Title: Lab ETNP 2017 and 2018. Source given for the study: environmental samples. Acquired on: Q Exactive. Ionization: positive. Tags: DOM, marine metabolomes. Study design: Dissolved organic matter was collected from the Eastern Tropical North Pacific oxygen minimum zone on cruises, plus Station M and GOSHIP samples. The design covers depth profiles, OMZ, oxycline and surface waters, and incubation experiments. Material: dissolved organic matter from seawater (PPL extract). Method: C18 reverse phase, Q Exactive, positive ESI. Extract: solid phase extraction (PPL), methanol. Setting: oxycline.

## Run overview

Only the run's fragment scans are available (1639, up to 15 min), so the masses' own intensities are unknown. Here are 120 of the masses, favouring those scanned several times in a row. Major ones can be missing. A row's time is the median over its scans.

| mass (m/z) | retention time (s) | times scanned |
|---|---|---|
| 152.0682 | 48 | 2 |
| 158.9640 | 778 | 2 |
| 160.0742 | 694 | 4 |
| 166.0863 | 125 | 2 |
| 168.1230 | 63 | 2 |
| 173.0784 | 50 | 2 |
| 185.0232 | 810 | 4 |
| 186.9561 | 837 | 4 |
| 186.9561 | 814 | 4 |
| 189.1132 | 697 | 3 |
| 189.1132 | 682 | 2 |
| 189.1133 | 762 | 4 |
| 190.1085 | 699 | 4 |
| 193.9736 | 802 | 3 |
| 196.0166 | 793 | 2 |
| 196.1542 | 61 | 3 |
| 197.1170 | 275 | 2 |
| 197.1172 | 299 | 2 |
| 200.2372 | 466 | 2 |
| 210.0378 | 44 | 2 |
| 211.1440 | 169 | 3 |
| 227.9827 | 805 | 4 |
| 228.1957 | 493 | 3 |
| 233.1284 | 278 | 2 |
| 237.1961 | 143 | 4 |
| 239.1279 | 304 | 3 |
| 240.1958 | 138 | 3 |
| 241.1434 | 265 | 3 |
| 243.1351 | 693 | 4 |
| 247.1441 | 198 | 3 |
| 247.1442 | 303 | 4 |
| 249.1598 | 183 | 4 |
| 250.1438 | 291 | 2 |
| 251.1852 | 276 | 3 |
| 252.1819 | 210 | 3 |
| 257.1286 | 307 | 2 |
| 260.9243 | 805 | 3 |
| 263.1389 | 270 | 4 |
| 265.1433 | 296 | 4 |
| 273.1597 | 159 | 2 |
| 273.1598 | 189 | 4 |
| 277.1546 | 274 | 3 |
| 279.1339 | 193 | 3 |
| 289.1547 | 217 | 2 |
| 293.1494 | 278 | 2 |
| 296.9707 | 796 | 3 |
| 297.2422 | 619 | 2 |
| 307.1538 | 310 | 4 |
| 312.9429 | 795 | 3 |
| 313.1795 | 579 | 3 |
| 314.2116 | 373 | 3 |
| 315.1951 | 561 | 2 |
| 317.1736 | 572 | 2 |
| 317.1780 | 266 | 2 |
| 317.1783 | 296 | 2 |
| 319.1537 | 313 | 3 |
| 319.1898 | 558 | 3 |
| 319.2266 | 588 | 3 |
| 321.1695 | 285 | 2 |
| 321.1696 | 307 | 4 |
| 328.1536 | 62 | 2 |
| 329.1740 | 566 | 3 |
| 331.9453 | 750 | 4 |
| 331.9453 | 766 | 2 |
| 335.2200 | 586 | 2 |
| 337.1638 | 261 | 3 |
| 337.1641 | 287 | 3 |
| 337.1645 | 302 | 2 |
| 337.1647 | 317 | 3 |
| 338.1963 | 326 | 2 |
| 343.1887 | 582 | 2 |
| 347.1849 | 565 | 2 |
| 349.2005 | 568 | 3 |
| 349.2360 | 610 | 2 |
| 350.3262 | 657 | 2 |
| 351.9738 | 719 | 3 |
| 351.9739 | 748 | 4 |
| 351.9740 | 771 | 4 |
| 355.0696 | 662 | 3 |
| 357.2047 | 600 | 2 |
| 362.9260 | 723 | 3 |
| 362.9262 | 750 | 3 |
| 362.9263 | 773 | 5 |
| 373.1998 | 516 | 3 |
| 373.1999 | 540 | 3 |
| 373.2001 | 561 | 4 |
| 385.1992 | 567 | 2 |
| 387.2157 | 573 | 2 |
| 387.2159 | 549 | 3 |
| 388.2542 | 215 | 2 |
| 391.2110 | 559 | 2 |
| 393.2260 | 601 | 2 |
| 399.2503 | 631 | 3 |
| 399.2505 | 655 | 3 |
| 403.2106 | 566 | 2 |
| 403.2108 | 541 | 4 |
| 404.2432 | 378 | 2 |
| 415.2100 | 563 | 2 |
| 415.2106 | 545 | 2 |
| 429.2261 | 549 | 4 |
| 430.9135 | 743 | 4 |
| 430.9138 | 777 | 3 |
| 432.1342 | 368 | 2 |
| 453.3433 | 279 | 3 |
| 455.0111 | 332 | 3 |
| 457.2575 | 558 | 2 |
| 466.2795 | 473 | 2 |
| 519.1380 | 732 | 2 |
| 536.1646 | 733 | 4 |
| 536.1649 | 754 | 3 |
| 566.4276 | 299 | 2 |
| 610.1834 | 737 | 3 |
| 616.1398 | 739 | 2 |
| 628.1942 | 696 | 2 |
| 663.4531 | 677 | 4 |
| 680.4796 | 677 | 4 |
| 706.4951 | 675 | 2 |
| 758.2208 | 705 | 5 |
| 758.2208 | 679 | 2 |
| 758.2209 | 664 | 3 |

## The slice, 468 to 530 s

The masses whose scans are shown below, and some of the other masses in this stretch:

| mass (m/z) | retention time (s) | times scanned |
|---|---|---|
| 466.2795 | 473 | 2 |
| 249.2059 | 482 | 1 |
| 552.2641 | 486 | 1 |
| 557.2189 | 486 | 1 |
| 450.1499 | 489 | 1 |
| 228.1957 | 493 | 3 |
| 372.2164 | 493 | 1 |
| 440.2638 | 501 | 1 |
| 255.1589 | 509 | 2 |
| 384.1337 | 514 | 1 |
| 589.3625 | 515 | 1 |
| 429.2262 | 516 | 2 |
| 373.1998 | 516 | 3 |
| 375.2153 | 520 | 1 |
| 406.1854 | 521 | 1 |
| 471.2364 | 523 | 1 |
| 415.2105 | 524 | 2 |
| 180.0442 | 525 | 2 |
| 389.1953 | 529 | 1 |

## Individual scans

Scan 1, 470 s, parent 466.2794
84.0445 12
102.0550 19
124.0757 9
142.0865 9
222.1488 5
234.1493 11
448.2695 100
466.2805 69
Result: The ion is C25H40NO7+. (p = 1.00).
Peaks: 466.2805 C25H40NO7+ precursor; 448.2695 C25H38NO6+ (H2O lost); 234.1493 C14H20NO2+; 222.1488 C13H20NO2+; 142.0865 C7H12NO2+; 124.0757 C7H10NO+; 102.0550 C4H8NO2+; 84.0445 C4H6NO+

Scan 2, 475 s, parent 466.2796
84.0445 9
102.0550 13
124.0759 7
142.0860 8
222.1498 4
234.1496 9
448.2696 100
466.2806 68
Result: The ion is C25H40NO7+. (p = 1.00).
Peaks: 466.2806 C25H40NO7+ precursor; 448.2696 C25H38NO6+ (H2O lost); 234.1496 C14H20NO2+; 222.1498 C13H20NO2+; 142.0860 C7H12NO2+; 124.0759 C7H10NO+; 102.0550 C4H8NO2+; 84.0445 C4H6NO+

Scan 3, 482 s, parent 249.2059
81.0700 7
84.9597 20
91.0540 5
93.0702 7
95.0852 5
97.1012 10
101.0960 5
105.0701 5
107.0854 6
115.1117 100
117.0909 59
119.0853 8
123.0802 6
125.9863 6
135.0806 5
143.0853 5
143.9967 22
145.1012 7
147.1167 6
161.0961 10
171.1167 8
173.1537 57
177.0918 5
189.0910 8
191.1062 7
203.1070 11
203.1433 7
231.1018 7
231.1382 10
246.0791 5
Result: Ion C13H29O4+, likely [M+H]+ of C13H28O4; structure open. (p = 0.96).
Peaks: 173.1537 C10H21O2+ (C3H8O2 lost); 147.1167 C11H15+; 123.0802 C8H11O+; 119.0853 C9H11+; 117.0909 C6H13O2+; 115.1117 C7H15O+; 107.0854 C8H11+; 105.0701 C8H9+; 101.0960 C6H13O+; 97.1012 C7H13+; 95.0852 C7H11+; 93.0702 C7H9+; 91.0540 C7H7+; 81.0700 C6H9+

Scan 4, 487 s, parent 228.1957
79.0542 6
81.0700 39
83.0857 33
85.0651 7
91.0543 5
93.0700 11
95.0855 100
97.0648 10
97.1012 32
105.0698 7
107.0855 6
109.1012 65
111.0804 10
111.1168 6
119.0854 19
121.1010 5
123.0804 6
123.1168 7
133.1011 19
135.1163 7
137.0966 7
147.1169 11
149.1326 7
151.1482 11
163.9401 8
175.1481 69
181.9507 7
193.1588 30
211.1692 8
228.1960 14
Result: The ion is C13H26NO2+. (p = 1.00). Class: Fatty Acyls.
Peaks: 228.1960 C13H26NO2+ precursor; 211.1692 C13H23O2+ (NH3 lost); 193.1588 C13H21O+ (H2O + NH3 lost); 175.1481 C13H19+ (2 H2O + NH3 lost); 151.1482 C11H19+ (C2H7NO2 lost); 149.1326 C11H17+; 147.1169 C11H15+; 135.1163 C10H15+; 133.1011 C10H13+; 123.1168 C9H15+; 123.0804 C8H11O+; 121.1010 C9H13+; 119.0854 C9H11+; 111.1168 C8H15+; 111.0804 C7H11O+; 109.1012 C8H13+; 107.0855 C8H11+; 105.0698 C8H9+; 97.1012 C7H13+; 97.0648 C6H9O+; 95.0855 C7H11+; 93.0700 C7H9+; 91.0543 C7H7+; 85.0651 C5H9O+; 83.0857 C6H11+; 81.0700 C6H9+; 79.0542 C6H7+

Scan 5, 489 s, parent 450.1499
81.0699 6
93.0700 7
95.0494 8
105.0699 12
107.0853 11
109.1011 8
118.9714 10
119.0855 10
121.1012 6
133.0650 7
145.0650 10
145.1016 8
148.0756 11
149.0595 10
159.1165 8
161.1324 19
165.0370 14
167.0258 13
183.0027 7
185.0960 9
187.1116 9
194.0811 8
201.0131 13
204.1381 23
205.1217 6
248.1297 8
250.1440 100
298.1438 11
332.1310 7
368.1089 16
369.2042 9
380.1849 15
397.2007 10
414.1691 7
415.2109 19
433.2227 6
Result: Low-mass fragments fit 161.1324 C12H17+, 159.1165 C12H15+, 145.1016 C11H13+, 121.1012 C9H13+, 119.0855 C9H11+, 109.1011 C8H13+, 107.0853 C8H11+, 105.0699 C8H9+, 95.0494 C6H7O+, 93.0700 C7H9+, 81.0699 C6H9+.

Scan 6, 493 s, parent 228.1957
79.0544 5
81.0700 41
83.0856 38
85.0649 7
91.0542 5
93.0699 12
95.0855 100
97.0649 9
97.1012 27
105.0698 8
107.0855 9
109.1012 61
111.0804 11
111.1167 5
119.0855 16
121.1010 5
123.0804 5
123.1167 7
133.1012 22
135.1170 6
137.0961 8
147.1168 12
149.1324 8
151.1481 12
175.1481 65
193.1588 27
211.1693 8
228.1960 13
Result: The ion is C13H26NO2+. (p = 1.00). Class: Fatty Acyls.
Peaks: 228.1960 C13H26NO2+ precursor; 211.1693 C13H23O2+ (NH3 lost); 193.1588 C13H21O+ (H2O + NH3 lost); 175.1481 C13H19+ (2 H2O + NH3 lost); 151.1481 C11H19+ (C2H7NO2 lost); 149.1324 C11H17+; 147.1168 C11H15+; 135.1170 C10H15+; 133.1012 C10H13+; 123.1167 C9H15+; 123.0804 C8H11O+; 121.1010 C9H13+; 119.0855 C9H11+; 111.1167 C8H15+; 111.0804 C7H11O+; 109.1012 C8H13+; 107.0855 C8H11+; 105.0698 C8H9+; 97.1012 C7H13+; 97.0649 C6H9O+; 95.0855 C7H11+; 93.0699 C7H9+; 91.0542 C7H7+; 85.0649 C5H9O+; 83.0856 C6H11+; 81.0700 C6H9+; 79.0544 C6H7+

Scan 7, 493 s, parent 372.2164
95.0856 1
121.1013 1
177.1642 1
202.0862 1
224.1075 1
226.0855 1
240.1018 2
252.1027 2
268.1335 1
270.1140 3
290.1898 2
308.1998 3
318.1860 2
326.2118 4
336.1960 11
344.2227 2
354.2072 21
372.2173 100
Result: The ion is C22H30NO4+. (p = 1.00).
Peaks: 372.2173 C22H30NO4+ precursor; 354.2072 C22H28NO3+ (H2O lost); 344.2227 C21H30NO3+ (CO lost); 336.1960 C22H26NO2+ (2 H2O lost); 326.2118 C21H28NO2+ (CH2O2 lost); 318.1860 C22H24NO+ (3 H2O lost); 308.1998 C21H26NO+ (CH2O2 + H2O lost); 290.1898 C21H24N+; 268.1335 C17H18NO2+; 240.1018 C15H14NO2+; 226.0855 C14H12NO2+; 224.1075 C15H14NO+; 202.0862 C12H12NO2+; 177.1642 C13H21+; 121.1013 C9H13+; 95.0856 C7H11+

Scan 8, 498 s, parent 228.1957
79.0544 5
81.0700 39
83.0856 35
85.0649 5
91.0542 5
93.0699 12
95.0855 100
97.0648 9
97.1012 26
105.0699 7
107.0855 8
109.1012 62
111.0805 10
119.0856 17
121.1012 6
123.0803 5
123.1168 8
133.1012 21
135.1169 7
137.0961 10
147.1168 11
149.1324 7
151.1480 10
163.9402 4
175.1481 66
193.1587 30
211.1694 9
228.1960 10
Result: The ion is C13H26NO2+. (p = 1.00). Class: Fatty Acyls.
Peaks: 228.1960 C13H26NO2+ precursor; 211.1694 C13H23O2+ (NH3 lost); 193.1587 C13H21O+ (H2O + NH3 lost); 175.1481 C13H19+ (2 H2O + NH3 lost); 151.1480 C11H19+ (C2H7NO2 lost); 149.1324 C11H17+; 147.1168 C11H15+; 135.1169 C10H15+; 133.1012 C10H13+; 123.1168 C9H15+; 123.0803 C8H11O+; 121.1012 C9H13+; 119.0856 C9H11+; 111.0805 C7H11O+; 109.1012 C8H13+; 107.0855 C8H11+; 105.0699 C8H9+; 97.1012 C7H13+; 97.0648 C6H9O+; 95.0855 C7H11+; 93.0699 C7H9+; 91.0542 C7H7+; 85.0649 C5H9O+; 83.0856 C6H11+; 81.0700 C6H9+; 79.0544 C6H7+

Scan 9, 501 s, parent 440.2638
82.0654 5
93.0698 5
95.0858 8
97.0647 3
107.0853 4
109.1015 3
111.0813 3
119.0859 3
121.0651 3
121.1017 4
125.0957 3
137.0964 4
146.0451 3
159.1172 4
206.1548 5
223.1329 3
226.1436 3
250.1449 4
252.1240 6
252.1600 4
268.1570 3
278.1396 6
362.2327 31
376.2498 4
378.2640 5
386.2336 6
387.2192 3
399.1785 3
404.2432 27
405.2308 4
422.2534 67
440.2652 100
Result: Tentative composition C23H38NO7+. This ion alone may not settle the call. (p = 0.63).
Peaks: 440.2652 C23H38NO7+ precursor; 422.2534 C23H36NO6+ (H2O lost); 404.2432 C23H34NO5+ (2 H2O lost); 386.2336 C23H32NO4+ (3 H2O lost); 378.2640 C22H36NO4+ (CH2O3 lost); 362.2327 C21H32NO4+ (C2H6O3 lost); 278.1396 C15H20NO4+; 252.1600 C14H22NO3+; 252.1240 C13H18NO4+; 226.1436 C12H20NO3+; 223.1329 C13H19O3+; 206.1548 C13H20NO+; 159.1172 C12H15+; 146.0451 C5H8NO4+; 137.0964 C9H13O+; 125.0957 C8H13O+; 121.1017 C9H13+; 121.0651 C8H9O+; 119.0859 C9H11+; 111.0813 C7H11O+; 109.1015 C8H13+; 107.0853 C8H11+; 97.0647 C6H9O+; 95.0858 C7H11+; 93.0698 C7H9+; 82.0654 C5H8N+

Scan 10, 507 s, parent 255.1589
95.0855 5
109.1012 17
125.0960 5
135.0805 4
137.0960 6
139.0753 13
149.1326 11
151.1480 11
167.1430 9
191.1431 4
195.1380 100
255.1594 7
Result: The ion is C14H23O4+. (p = 0.99).
Peaks: 255.1594 C14H23O4+ precursor; 195.1380 C12H19O2+ (C2H4O2 lost); 191.1431 C13H19O+ (CH2O2 + H2O lost); 167.1430 C11H19O+ (C3H4O3 lost); 151.1480 C11H19+; 149.1326 C11H17+; 139.0753 C8H11O2+; 137.0960 C9H13O+; 135.0805 C9H11O+; 125.0960 C8H13O+; 109.1012 C8H13+; 95.0855 C7H11+

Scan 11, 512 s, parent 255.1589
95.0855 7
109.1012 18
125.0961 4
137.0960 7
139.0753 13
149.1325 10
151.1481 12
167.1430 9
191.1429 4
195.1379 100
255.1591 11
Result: The ion is C14H23O4+. (p = 0.99).
Peaks: 255.1591 C14H23O4+ precursor; 195.1379 C12H19O2+ (C2H4O2 lost); 191.1429 C13H19O+ (CH2O2 + H2O lost); 167.1430 C11H19O+ (C3H4O3 lost); 151.1481 C11H19+; 149.1325 C11H17+; 139.0753 C8H11O2+; 137.0960 C9H13O+; 125.0961 C8H13O+; 109.1012 C8H13+; 95.0855 C7H11+

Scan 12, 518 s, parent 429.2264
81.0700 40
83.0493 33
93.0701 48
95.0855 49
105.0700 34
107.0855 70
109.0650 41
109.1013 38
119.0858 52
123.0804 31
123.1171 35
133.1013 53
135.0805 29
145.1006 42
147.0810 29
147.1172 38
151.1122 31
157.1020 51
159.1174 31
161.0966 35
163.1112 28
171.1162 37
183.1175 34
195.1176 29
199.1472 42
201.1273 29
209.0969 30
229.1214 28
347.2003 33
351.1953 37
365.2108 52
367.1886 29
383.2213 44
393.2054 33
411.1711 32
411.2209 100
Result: Neutral losses: 2 H2O to 393.2054, CH2O2 to 383.2213, CH2O2 + H2O to 365.2108. Low-mass fragments fit 171.1162 C13H15+, 159.1174 C12H15+, 151.1122 C10H15O+, 147.1172 C11H15+, 145.1006 C11H13+, 135.0805 C9H11O+, 133.1013 C10H13+, 123.1171 C9H15+, 123.0804 C8H11O+, 119.0858 C9H11+, 109.1013 C8H13+, 109.0650 C7H9O+, 107.0855 C8H11+, 105.0700 C8H9+, 95.0855 C7H11+, 93.0701 C7H9+, 83.0493 C5H7O+, 81.0700 C6H9+.

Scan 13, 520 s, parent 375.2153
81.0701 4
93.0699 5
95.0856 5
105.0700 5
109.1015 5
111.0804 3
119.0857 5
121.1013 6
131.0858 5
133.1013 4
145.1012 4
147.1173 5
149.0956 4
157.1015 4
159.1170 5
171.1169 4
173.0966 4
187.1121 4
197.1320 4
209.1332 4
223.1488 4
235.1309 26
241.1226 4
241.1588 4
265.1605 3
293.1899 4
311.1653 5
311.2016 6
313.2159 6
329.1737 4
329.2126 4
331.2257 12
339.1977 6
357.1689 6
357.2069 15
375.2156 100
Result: The ion is C22H31O5+. This scan alone may not settle the call. (p = 0.94).
Peaks: 375.2156 C22H31O5+ precursor; 357.2069 C22H29O4+ (H2O lost); 331.2257 C21H31O3+ (CO2 lost); 329.1737 C20H25O4+ (C2H6O lost); 313.2159 C21H29O2+ (CH2O3 lost); 311.2016 C21H27O2+ (CH2O2 + H2O lost); 311.1653 C20H23O3+; 293.1899 C21H25O+; 241.1588 C17H21O+; 241.1226 C16H17O2+; 223.1488 C17H19+; 209.1332 C16H17+; 197.1320 C15H17+; 187.1121 C13H15O+; 173.0966 C12H13O+; 171.1169 C13H15+; 159.1170 C12H15+; 157.1015 C12H13+; 149.0956 C10H13O+; 147.1173 C11H15+; 145.1012 C11H13+; 133.1013 C10H13+; 131.0858 C10H11+; 121.1013 C9H13+; 119.0857 C9H11+; 111.0804 C7H11O+; 109.1015 C8H13+; 105.0700 C8H9+; 95.0856 C7H11+; 93.0699 C7H9+; 81.0701 C6H9+

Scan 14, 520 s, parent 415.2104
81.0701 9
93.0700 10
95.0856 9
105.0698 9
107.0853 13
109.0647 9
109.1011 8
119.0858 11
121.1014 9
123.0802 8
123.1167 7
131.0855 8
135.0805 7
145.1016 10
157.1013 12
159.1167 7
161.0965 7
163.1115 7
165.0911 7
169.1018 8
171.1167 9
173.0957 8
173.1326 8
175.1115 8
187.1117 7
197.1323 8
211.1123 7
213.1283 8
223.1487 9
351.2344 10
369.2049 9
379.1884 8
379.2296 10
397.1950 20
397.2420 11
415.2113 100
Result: Tentative composition C24H31O6+. This scan alone may not settle the call. (p = 0.84).
Peaks: 415.2113 C24H31O6+ precursor; 369.2049 C23H29O4+ (CH2O2 lost); 223.1487 C17H19+; 213.1283 C15H17O+; 211.1123 C15H15O+; 197.1323 C15H17+; 187.1117 C13H15O+; 175.1115 C12H15O+; 173.1326 C13H17+; 173.0957 C12H13O+; 171.1167 C13H15+; 169.1018 C13H13+; 165.0911 C10H13O2+; 163.1115 C11H15O+; 161.0965 C11H13O+; 159.1167 C12H15+; 157.1013 C12H13+; 145.1016 C11H13+; 135.0805 C9H11O+; 131.0855 C10H11+; 123.1167 C9H15+; 123.0802 C8H11O+; 121.1014 C9H13+; 119.0858 C9H11+; 109.1011 C8H13+; 109.0647 C7H9O+; 107.0853 C8H11+; 105.0698 C8H9+; 95.0856 C7H11+; 93.0700 C7H9+; 81.0701 C6H9+

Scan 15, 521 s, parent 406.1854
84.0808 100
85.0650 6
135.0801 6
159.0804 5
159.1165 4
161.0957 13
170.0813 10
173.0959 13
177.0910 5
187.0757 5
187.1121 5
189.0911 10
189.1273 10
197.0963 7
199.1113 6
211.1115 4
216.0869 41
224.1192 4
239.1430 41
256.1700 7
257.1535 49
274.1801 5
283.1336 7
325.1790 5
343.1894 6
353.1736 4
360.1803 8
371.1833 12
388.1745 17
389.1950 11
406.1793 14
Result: Ion C21H28NO7+, likely [M+H]+ of C21H27NO7; structure open. (p = 0.84).
Peaks: 388.1745 C21H26NO6+ (H2O lost); 360.1803 C20H26NO5+ (CH2O2 lost); 283.1336 C18H19O3+; 274.1801 C17H24NO2+; 257.1535 C17H21O2+; 256.1700 C17H22NO+; 239.1430 C17H19O+; 216.0869 C9H14NO5+; 211.1115 C15H15O+; 199.1113 C14H15O+; 197.0963 C14H13O+; 189.1273 C13H17O+; 189.0911 C12H13O2+; 187.1121 C13H15O+; 187.0757 C12H11O2+; 177.0910 C11H13O2+; 173.0959 C12H13O+; 170.0813 C8H12NO3+; 161.0957 C11H13O+; 159.1165 C12H15+; 159.0804 C11H11O+; 135.0801 C9H11O+; 85.0650 C5H9O+; 84.0808 C5H10N+

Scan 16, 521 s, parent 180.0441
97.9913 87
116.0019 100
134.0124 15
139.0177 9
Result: Likely calcium adduct ion: CaC6H10N3O+. (p = 0.90)

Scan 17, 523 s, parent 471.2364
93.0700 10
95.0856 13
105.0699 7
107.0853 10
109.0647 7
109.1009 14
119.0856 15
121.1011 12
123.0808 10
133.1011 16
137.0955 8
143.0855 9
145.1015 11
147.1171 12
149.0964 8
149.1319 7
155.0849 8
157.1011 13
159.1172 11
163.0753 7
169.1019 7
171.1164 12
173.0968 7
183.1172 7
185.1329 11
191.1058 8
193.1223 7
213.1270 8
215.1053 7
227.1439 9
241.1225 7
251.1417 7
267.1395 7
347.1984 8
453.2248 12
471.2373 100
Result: Tentative composition C27H35O7+. This scan alone may not settle the call. (p = 0.78).
Peaks: 471.2373 C27H35O7+ precursor; 241.1225 C16H17O2+; 227.1439 C16H19O+; 213.1270 C15H17O+; 193.1223 C12H17O2+; 191.1058 C12H15O2+; 185.1329 C14H17+; 183.1172 C14H15+; 173.0968 C12H13O+; 171.1164 C13H15+; 169.1019 C13H13+; 163.0753 C10H11O2+; 159.1172 C12H15+; 157.1011 C12H13+; 155.0849 C12H11+; 149.1319 C11H17+; 149.0964 C10H13O+; 147.1171 C11H15+; 145.1015 C11H13+; 143.0855 C11H11+; 137.0955 C9H13O+; 133.1011 C10H13+; 123.0808 C8H11O+; 121.1011 C9H13+; 119.0856 C9H11+; 109.1009 C8H13+; 109.0647 C7H9O+; 107.0853 C8H11+; 105.0699 C8H9+; 95.0856 C7H11+; 93.0700 C7H9+

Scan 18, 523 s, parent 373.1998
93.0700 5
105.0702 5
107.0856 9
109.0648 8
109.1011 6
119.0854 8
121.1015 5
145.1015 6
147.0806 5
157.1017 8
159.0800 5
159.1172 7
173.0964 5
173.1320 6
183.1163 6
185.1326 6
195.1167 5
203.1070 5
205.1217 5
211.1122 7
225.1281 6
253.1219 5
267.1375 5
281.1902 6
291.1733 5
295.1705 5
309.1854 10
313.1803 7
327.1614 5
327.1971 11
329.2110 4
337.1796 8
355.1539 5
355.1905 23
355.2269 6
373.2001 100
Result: Tentative composition C22H29O5+. (p = 0.64).
Peaks: 373.2001 C22H29O5+ precursor; 355.1905 C22H27O4+ (H2O lost); 337.1796 C22H25O3+ (2 H2O lost); 329.2110 C21H29O3+ (CO2 lost); 313.1803 C20H25O3+ (C2H4O2 lost); 309.1854 C21H25O2+ (CH2O2 + H2O lost); 295.1705 C20H23O2+ (C2H6O3 lost); 291.1733 C21H23O+; 281.1902 C20H25O+ (C2H4O4 lost); 267.1375 C18H19O2+; 253.1219 C17H17O2+; 225.1281 C16H17O+; 211.1122 C15H15O+; 205.1217 C13H17O2+; 203.1070 C13H15O2+; 195.1167 C15H15+; 185.1326 C14H17+; 183.1163 C14H15+; 173.1320 C13H17+; 173.0964 C12H13O+; 159.1172 C12H15+; 159.0800 C11H11O+; 157.1017 C12H13+; 147.0806 C10H11O+; 145.1015 C11H13+; 121.1015 C9H13+; 119.0854 C9H11+; 109.1011 C8H13+; 109.0648 C7H9O+; 107.0856 C8H11+; 105.0702 C8H9+; 93.0700 C7H9+

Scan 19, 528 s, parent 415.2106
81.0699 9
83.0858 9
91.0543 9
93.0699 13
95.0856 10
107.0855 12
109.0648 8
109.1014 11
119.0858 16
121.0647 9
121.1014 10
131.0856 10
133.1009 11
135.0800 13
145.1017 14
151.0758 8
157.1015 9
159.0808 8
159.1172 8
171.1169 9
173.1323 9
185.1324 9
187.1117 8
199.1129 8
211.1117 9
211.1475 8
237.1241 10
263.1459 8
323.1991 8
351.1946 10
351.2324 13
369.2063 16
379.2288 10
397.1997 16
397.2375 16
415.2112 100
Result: The ion is C24H31O6+. (p = 0.91).
Peaks: 415.2112 C24H31O6+ precursor; 397.1997 C24H29O5+ (H2O lost); 369.2063 C23H29O4+ (CH2O2 lost); 351.1946 C23H27O3+ (CH2O2 + H2O lost); 211.1475 C16H19+; 211.1117 C15H15O+; 187.1117 C13H15O+; 185.1324 C14H17+; 173.1323 C13H17+; 171.1169 C13H15+; 159.1172 C12H15+; 159.0808 C11H11O+; 157.1015 C12H13+; 151.0758 C9H11O2+; 145.1017 C11H13+; 135.0800 C9H11O+; 133.1009 C10H13+; 131.0856 C10H11+; 121.1014 C9H13+; 121.0647 C8H9O+; 119.0858 C9H11+; 109.1014 C8H13+; 109.0648 C7H9O+; 107.0855 C8H11+; 95.0856 C7H11+; 93.0699 C7H9+; 91.0543 C7H7+; 83.0858 C6H11+; 81.0699 C6H9+

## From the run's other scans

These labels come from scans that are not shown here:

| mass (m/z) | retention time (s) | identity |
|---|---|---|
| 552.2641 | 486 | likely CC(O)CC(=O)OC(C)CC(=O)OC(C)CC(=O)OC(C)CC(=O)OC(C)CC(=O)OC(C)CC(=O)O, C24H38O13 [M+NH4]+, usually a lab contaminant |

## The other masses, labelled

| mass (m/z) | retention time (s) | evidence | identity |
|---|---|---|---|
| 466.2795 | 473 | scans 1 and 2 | C25H40NO7+ |
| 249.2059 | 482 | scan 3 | probably C13H28O4 [M+H]+ |
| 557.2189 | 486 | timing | probably [M+Na]+ of the molecule that gives 552.2641 (C24H38O13), usually a lab contaminant |
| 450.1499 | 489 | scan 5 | unlabelled |
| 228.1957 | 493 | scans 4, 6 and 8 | C13H26NO2+ |
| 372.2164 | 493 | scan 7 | C22H30NO4+ |
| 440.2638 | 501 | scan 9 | tentatively C23H38NO7+ |
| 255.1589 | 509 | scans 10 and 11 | C14H23O4+ |
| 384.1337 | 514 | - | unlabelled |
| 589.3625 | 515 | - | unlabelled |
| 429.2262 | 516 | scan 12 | unlabelled |
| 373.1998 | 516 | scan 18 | tentatively C22H29O5+ |
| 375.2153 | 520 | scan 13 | probably C22H31O5+ |
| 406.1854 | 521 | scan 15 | probably C21H27NO7 [M+H]+ |
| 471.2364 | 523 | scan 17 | tentatively C27H35O7+ |
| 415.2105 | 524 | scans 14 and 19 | tentatively C24H31O6+ |
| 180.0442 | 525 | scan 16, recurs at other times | probably a calcium adduct ion (perhaps background, or a peak's tail) |
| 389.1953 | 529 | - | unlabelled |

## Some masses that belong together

- At 486 s, 2 masses probably come from one molecule, likely CC(O)CC(=O)OC(C)CC(=O)OC(C)CC(=O)OC(C)CC(=O)OC(C)CC(=O)OC(C)CC(=O)O (C24H38O13), usually a lab contaminant: 552.2641 [M+NH4]+ and 557.2189 [M+Na]+.